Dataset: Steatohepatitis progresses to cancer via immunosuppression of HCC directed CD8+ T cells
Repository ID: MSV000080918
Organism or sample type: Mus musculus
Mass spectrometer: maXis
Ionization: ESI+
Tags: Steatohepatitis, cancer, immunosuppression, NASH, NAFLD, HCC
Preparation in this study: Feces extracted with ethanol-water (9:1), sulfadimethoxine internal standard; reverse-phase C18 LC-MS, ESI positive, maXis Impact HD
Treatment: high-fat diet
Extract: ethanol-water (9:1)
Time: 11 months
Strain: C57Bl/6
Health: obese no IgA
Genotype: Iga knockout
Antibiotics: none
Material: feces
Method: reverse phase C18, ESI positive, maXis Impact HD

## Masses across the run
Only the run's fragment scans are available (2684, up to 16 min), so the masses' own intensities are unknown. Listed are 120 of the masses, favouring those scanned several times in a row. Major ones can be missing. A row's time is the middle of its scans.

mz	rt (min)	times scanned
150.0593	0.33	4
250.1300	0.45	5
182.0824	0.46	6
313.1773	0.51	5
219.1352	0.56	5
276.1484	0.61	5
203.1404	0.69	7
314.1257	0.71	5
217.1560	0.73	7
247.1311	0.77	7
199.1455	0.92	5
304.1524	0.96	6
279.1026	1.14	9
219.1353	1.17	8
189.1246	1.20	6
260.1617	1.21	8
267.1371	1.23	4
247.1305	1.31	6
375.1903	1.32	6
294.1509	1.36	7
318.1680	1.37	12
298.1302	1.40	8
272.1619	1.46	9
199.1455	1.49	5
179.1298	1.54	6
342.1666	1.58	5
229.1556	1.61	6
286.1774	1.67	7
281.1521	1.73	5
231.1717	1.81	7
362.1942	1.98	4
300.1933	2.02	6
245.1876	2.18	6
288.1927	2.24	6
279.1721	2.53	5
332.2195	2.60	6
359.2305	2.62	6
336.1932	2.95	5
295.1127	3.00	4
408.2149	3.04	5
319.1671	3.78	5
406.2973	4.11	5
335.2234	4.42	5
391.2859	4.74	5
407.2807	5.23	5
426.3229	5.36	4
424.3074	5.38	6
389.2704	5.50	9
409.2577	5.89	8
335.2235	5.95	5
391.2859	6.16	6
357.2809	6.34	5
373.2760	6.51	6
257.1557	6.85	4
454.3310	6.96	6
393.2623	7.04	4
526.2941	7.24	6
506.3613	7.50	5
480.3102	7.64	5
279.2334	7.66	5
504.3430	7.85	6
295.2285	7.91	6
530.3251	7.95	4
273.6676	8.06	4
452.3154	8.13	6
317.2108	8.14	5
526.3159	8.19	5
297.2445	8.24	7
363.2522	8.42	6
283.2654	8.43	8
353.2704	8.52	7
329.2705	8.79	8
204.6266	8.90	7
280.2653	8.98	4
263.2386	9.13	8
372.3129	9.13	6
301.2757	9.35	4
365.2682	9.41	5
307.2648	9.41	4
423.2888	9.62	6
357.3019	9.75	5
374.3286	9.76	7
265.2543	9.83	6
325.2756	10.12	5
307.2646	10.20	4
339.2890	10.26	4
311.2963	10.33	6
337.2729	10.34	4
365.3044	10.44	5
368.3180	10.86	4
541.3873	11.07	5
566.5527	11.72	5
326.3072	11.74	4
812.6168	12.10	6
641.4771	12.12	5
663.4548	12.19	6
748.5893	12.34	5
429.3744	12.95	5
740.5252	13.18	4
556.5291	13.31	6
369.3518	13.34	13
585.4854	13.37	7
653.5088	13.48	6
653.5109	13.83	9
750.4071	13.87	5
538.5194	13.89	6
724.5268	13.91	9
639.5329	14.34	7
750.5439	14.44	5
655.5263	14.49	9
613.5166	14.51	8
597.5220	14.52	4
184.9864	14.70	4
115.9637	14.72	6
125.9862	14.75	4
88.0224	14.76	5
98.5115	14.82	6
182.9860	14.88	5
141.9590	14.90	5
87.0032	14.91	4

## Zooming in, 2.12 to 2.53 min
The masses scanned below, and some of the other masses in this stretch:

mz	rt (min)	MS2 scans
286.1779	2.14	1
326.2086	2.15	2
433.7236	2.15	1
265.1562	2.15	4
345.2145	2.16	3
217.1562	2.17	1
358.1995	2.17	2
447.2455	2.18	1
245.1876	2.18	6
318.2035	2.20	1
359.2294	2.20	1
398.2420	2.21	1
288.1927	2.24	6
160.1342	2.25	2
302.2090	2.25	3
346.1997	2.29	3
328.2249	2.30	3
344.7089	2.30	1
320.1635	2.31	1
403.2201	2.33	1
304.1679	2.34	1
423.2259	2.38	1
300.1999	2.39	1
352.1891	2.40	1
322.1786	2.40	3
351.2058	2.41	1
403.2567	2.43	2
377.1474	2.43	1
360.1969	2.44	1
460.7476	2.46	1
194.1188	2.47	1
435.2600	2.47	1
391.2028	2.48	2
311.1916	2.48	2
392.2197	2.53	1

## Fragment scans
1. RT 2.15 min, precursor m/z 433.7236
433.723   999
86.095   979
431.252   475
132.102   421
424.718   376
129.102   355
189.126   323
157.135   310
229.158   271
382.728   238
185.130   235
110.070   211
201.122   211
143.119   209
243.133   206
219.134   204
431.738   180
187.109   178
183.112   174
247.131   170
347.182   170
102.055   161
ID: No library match. No confident formula. Fragments with one fitting formula: 143.119 C7H15N2O+, 132.102 C6H14NO2+, 102.055 C4H8NO2+.

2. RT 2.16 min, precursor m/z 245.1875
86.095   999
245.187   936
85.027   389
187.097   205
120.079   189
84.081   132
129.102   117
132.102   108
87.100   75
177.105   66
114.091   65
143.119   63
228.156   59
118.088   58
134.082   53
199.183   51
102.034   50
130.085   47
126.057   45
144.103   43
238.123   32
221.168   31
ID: Likely formula C12H24N2O3 ([M+H]+, ion C12H25N2O3+).

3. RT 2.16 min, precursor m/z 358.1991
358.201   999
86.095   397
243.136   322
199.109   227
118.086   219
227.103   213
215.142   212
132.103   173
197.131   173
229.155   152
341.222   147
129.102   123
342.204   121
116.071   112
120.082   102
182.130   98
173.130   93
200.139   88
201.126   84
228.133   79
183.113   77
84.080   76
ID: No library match. No confident formula. Losses from the precursor: C5H7NO3 to 229.155. Fragments with one fitting formula: 132.103 C6H14NO2+, 120.082 C8H10N+, 118.086 C5H12NO2+, 116.071 C5H10NO2+, 84.080 C5H10N+. Often a marker: 120.082 (phenylalanine immonium), 84.080 (lysine or pipecolate immonium); isomers are possible.

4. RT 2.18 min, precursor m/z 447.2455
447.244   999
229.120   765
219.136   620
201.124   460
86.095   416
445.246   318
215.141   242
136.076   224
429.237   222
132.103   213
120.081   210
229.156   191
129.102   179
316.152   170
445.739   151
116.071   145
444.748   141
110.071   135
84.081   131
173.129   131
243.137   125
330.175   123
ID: Ion formula probably C19H35N4O8+. A better scan would help confirm this.
Fragment ions: 447.244 = C19H35N4O8+ (precursor) | 229.156 = C14H19N3+• | 229.120 = C13H15N3O+• | 219.136 = C12H17N3O+• | 215.141 = C13H17N3+• | 201.124 = C9H17N2O3+ | 173.129 = C8H17N2O2+ | 136.076 = C8H10NO+ | 132.103 = C6H14NO2+ | 129.102 = C6H13N2O+ | 120.081 = C8H10N+ | 116.071 = C5H10NO2+ | 110.071 = C5H8N3+ | 84.081 = C5H10N+

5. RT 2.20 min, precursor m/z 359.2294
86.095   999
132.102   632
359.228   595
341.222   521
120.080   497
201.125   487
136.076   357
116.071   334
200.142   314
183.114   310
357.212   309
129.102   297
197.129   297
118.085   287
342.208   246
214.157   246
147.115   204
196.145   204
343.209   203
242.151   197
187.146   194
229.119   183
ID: Likely formula C16H30N4O5 ([M+H]+, ion C16H31N4O5+).
Fragment ions: 359.228 = C16H31N4O5+ (precursor) | 343.209 = C16H29N3O5+• | 229.119 = C10H17N2O4+ | 197.129 = C10H17N2O2+ | 196.145 = C10H18N3O+ | 136.076 = C8H10NO+ | 132.102 = C6H14NO2+ | 129.102 = C6H13N2O+ | 120.080 = C8H10N+ | 116.071 = C5H10NO2+

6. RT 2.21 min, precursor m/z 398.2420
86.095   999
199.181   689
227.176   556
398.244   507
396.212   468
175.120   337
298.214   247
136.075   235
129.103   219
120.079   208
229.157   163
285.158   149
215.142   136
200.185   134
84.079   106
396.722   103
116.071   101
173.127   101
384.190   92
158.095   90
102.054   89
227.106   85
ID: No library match. No confident formula. Fragments with one fitting formula: 129.103 C6H13N2O+, 116.071 C5H10NO2+.

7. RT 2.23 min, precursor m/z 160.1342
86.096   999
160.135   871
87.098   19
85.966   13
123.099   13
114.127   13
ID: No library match. Tentative formulas, best first: C8H18NO2+ 0.70. The first would be C8H17NO2 as [M+H]+. Fragments with one fitting formula: 86.096 C5H12N+. Often a marker: 86.096 (leucine or isoleucine immonium); isomers are possible.

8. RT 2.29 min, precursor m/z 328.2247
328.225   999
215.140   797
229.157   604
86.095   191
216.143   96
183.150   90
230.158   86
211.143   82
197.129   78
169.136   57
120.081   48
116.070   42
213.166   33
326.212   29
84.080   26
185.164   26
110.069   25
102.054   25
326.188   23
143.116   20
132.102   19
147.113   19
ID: The ion is C16H30N3O4+. A better scan would help confirm this.

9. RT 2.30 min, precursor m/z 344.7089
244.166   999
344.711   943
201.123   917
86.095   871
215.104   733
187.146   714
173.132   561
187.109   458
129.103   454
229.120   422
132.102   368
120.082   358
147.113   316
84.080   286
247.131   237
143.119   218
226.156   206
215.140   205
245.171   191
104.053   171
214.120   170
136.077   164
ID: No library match. No confident formula. Fragments with one fitting formula: 132.102 C6H14NO2+, 129.103 C6H13N2O+, 120.082 C8H10N+. Often a marker: 120.082 (phenylalanine immonium); isomers are possible.

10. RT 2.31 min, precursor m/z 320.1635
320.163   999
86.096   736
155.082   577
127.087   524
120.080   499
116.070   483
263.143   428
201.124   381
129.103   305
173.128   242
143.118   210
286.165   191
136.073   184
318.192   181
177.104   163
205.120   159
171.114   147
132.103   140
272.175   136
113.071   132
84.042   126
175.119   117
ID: Ion formula probably C16H22N3O4+. A better scan would help confirm this.
Fragment ions: 320.163 = C16H22N3O4+ (precursor) | 205.120 = C11H15N3O+• | 201.124 = C9H17N2O3+ | 173.128 = C8H17N2O2+ | 155.082 = C7H11N2O2+ | 143.118 = C7H15N2O+ | 129.103 = C6H13N2O+ | 127.087 = C6H11N2O+ | 120.080 = C8H10N+ | 116.070 = C5H10NO2+ | 113.071 = C5H9N2O+ | 86.096 = C5H12N+
Candidates for C16H21N3O4 [M+H]+, with the chance of each: Gly-Phe-Pro, NCC(=O)NC(Cc1ccccc1)C(=O)N1CCCC1C(=O)O: 0.05 | Gly-Pro-Phe, NCC(=O)N1CCCC1C(=O)NC(Cc1ccccc1)C(=O)O: 0.05 | something else: 0.90

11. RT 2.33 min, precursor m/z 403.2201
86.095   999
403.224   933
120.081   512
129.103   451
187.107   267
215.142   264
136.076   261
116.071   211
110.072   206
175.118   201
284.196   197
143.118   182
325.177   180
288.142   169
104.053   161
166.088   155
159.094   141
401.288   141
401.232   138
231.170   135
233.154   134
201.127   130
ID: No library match. No confident formula. Fragments with one fitting formula: 136.076 C8H10NO+, 129.103 C6H13N2O+, 120.081 C8H10N+, 116.071 C5H10NO2+. Often a marker: 136.076 (tyrosine immonium), 120.081 (phenylalanine immonium); isomers are possible.

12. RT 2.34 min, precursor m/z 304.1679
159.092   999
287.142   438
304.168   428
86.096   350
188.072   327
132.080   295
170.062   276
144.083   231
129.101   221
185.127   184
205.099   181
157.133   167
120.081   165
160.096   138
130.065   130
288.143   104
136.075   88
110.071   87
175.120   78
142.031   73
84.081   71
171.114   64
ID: [M+H]+ of C16H21N3O3; a weak lead is tryptophylvaline, CC(C)C(NC(=O)C(N)Cc1c[nH]c2ccccc12)C(=O)O or something close to it. Class: Carboxylic acids and derivatives.
Fragment ions: 304.168 = C16H22N3O3+ (precursor) | 185.127 = C9H17N2O2+ | 159.092 = C10H11N2+ | 157.133 = C8H17N2O+ | 132.080 = C9H10N+ | 130.065 = C9H8N+ | 129.101 = C6H13N2O+ | 120.081 = C8H10N+ | 110.071 = C5H8N3+ | 86.096 = C5H12N+ | 84.081 = C5H10N+

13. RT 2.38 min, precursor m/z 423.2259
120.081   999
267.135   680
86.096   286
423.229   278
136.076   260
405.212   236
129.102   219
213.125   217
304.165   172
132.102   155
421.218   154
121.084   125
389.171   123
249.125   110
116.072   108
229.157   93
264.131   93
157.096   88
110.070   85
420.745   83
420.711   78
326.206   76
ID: Likely formula C20H30N4O6 ([M+H]+, ion C20H31N4O6+). A better scan would help confirm this.
Fragment ions: 405.212 = C20H29N4O5+ | 326.206 = C16H28N3O4+ | 304.165 = C16H22N3O3+ | 267.135 = C13H19N2O4+ | 249.125 = C13H17N2O3+ | 213.125 = C13H15N3+• | 157.096 = C7H13N2O2+ | 136.076 = C8H10NO+ | 132.102 = C6H14NO2+ | 129.102 = C6H13N2O+ | 120.081 = C8H10N+ | 86.096 = C5H12N+

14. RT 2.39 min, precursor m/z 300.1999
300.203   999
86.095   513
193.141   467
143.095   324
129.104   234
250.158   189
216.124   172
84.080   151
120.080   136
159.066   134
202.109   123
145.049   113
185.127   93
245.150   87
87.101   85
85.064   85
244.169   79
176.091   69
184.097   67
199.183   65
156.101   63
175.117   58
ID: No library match. No confident formula.

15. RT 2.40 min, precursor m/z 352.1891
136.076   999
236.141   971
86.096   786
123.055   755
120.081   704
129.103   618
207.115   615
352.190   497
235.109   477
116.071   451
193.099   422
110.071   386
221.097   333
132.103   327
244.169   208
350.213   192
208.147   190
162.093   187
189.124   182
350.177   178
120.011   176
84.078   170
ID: Ion formula probably C17H26N3O5+.
Fragment ions: 352.190 = C17H26N3O5+ (precursor) | 244.169 = C16H22NO+ | 236.141 = C14H20O3+• | 235.109 = C12H15N2O3+ | 221.097 = C16H13O+ | 208.147 = C13H20O2+• | 189.124 = C8H17N2O3+ | 136.076 = C8H10NO+ | 129.103 = C6H13N2O+ | 123.055 = C6H7N2O+ | 120.081 = C8H10N+ | 116.071 = C5H10NO2+ | 110.071 = C5H8N3+ | 86.096 = C5H12N+

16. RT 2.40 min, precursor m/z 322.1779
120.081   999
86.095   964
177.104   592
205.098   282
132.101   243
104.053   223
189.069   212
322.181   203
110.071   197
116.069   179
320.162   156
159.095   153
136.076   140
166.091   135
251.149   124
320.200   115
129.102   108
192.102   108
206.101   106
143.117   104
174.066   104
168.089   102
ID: Ion formula probably C16H24N3O4+. A better scan would help confirm this.

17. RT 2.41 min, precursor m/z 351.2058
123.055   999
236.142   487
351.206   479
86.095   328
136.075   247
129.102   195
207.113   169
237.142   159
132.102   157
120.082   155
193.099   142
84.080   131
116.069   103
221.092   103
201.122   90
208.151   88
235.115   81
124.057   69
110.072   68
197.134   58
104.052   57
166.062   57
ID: Ion formula probably C17H27N4O4+.
Fragment ions: 351.206 = C17H27N4O4+ (precursor) | 236.142 = C14H20O3+• | 221.092 = C11H13N2O3+ | 207.113 = C11H15N2O2+ | 136.075 = C8H10NO+ | 132.102 = C6H14NO2+ | 129.102 = C6H13N2O+ | 123.055 = C6H7N2O+ | 120.082 = C8H10N+ | 84.080 = C5H10N+

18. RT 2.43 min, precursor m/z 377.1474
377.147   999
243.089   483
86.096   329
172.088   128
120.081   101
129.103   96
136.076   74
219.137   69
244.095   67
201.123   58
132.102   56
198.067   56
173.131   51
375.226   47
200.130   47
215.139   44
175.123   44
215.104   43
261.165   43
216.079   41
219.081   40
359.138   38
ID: Tentatively Riboflavin, Cc1cc2nc3c(=O)[nH]c(=O)nc-3n(CC(O)C(O)C(O)CO)c2cc1C (C17H20N4O6, [M+H]+). Class: Pteridines and derivatives.
Fragment ions: 377.147 = C17H21N4O6+ (precursor) | 243.089 = C12H11N4O2+ | 219.137 = C14H19O2+ | 201.123 = C9H17N2O3+ | 198.067 = C13H10O2+• | 175.123 = C11H15N2+ | 172.088 = C10H10N3+ | 136.076 = C8H10NO+ | 132.102 = C6H14NO2+ | 129.103 = C6H13N2O+ | 120.081 = C8H10N+ | 86.096 = C5H12N+
Candidates for C17H20N4O6 [M+H]+, with the chance of each: Riboflavin, Cc1cc2nc3c(=O)[nH]c(=O)nc-3n(CC(O)C(O)C(O)CO)c2cc1C: 0.58 | Cc1cc2nc3[nH]c(=O)n(CC(O)C(O)C(O)CO)c(=O)c3nc2cc1C: 0.09 | Cc1cc2nc(-c3nnco3)c(=O)n(CC(O)C(O)C(O)CO)c2cc1C: 0.08 | Cc1cccc2c1nc1c(=O)n(C)c(=O)nc-1n2CC(O)C(O)C(O)CO: 0.06 | something else: 0.19

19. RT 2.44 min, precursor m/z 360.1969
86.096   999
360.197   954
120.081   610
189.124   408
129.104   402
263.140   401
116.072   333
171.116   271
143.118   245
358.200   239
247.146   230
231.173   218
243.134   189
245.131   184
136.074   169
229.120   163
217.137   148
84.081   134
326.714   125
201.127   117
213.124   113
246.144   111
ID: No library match. Tentative formulas, best first: C16H30N3O4S+ 0.10. Fragments with one fitting formula: 171.116 C13H15+, 143.118 C7H15N2O+, 120.081 C8H10N+, 86.096 C5H12N+, 84.081 C5H10N+. Often a marker: 120.081 (phenylalanine immonium), 86.096 (leucine or isoleucine immonium); isomers are possible.

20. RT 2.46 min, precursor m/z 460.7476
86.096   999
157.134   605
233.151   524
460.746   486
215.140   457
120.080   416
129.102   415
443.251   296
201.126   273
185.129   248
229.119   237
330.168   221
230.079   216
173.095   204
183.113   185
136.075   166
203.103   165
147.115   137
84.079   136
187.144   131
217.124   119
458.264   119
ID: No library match. No confident formula. Fragments with one fitting formula: 157.134 C8H17N2O+, 120.080 C8H10N+, 86.096 C5H12N+. Often a marker: 120.080 (phenylalanine immonium), 86.096 (leucine or isoleucine immonium); isomers are possible.

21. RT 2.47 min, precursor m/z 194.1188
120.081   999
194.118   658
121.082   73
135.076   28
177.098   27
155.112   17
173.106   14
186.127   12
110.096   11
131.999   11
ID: Likely Ethyl L-phenylalanate, CCOC(=O)C(N)Cc1ccccc1 (C11H15NO2, [M+H]+).
Fragment ions: 194.118 = C11H16NO2+ (precursor) | 120.081 = C8H10N+ phenylalanine immonium
Candidates for C11H15NO2 [M+H]+, with the chance of each: Ethyl L-phenylalanate, CCOC(=O)C(N)Cc1ccccc1: 0.80 | something else: 0.20

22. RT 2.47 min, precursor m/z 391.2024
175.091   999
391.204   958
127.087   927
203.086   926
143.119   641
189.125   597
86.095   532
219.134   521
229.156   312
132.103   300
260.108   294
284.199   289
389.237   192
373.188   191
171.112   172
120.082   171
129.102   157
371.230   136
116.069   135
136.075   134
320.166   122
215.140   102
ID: Likely formula C16H30N4O5S ([M+H]+, ion C16H31N4O5S+).
Fragment ions: 391.204 = C16H31N4O5S+ (precursor) | 229.156 = C11H21N2O3+ | 219.134 = C9H19N2O4+ | 215.140 = C10H19N2O3+ | 175.091 = C7H15N2OS+ | 171.112 = C8H15N2O2+ | 143.119 = C7H15N2O+ | 136.075 = C8H10NO+ | 132.103 = C6H14NO2+ | 129.102 = C6H13N2O+ | 127.087 = C6H11N2O+ | 120.082 = C8H10N+
Candidates for C16H30N4O5S [M+H]+, with the chance of each: CCC(C)C(NC(=O)CNC(=O)C(CCSC)NC(=O)C(C)N)C(=O)O (in silico): 0.06 | CCC(C)C(NC(=O)CNC(=O)C(CCSC)NC(=O)CCN)C(=O)O: 0.06 | something else: 0.88

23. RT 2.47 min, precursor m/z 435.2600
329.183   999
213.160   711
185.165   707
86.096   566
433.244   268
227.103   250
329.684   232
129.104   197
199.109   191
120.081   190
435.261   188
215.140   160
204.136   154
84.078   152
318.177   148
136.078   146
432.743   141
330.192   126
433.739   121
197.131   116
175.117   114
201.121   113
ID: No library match. No confident formula. Fragments with one fitting formula: 120.081 C8H10N+, 86.096 C5H12N+. Often a marker: 120.081 (phenylalanine immonium), 86.096 (leucine or isoleucine immonium); isomers are possible.

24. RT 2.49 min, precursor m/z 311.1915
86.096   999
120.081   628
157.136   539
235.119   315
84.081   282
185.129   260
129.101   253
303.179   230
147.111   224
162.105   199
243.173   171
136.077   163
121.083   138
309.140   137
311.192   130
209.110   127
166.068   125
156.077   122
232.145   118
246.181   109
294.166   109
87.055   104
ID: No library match. No confident formula. Fragments with one fitting formula: 120.081 C8H10N+, 87.055 C3H7N2O+, 86.096 C5H12N+, 84.081 C5H10N+. Often a marker: 120.081 (phenylalanine immonium), 86.096 (leucine or isoleucine immonium), 84.081 (lysine or pipecolate immonium); isomers are possible.

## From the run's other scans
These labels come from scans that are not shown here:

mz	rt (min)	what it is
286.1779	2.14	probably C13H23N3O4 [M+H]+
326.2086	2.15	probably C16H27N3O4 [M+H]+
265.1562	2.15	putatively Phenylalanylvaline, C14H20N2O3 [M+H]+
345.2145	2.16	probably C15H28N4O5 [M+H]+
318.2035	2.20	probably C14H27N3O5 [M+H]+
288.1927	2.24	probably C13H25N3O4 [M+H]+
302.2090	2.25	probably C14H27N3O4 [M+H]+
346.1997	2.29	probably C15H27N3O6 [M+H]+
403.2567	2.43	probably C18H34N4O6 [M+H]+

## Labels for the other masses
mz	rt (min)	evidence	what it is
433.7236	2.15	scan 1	unknown
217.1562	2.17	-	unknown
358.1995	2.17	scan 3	unknown
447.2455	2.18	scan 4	tentatively C19H35N4O8+
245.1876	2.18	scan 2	probably C12H24N2O3 [M+H]+
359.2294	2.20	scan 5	probably C16H30N4O5 [M+H]+
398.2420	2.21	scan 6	unknown
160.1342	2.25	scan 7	unknown
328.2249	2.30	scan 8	probably C16H30N3O4+
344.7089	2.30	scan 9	unknown
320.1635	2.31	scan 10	tentatively C16H22N3O4+
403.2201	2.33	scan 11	unknown
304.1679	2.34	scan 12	tentatively tryptophylvaline or an isomer, C16H21N3O3 [M+H]+
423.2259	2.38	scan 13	probably C20H30N4O6 [M+H]+
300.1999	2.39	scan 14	unknown
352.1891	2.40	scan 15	tentatively C17H26N3O5+
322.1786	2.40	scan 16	tentatively C16H24N3O4+
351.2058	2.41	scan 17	tentatively C17H27N4O4+
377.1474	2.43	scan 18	tentatively Riboflavin, C17H20N4O6 [M+H]+
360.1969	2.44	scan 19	unknown
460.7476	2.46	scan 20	unknown
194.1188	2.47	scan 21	likely Ethyl L-phenylalanate, C11H15NO2 [M+H]+
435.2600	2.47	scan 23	unknown
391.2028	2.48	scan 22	probably C16H30N4O5S [M+H]+
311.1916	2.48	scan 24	unknown
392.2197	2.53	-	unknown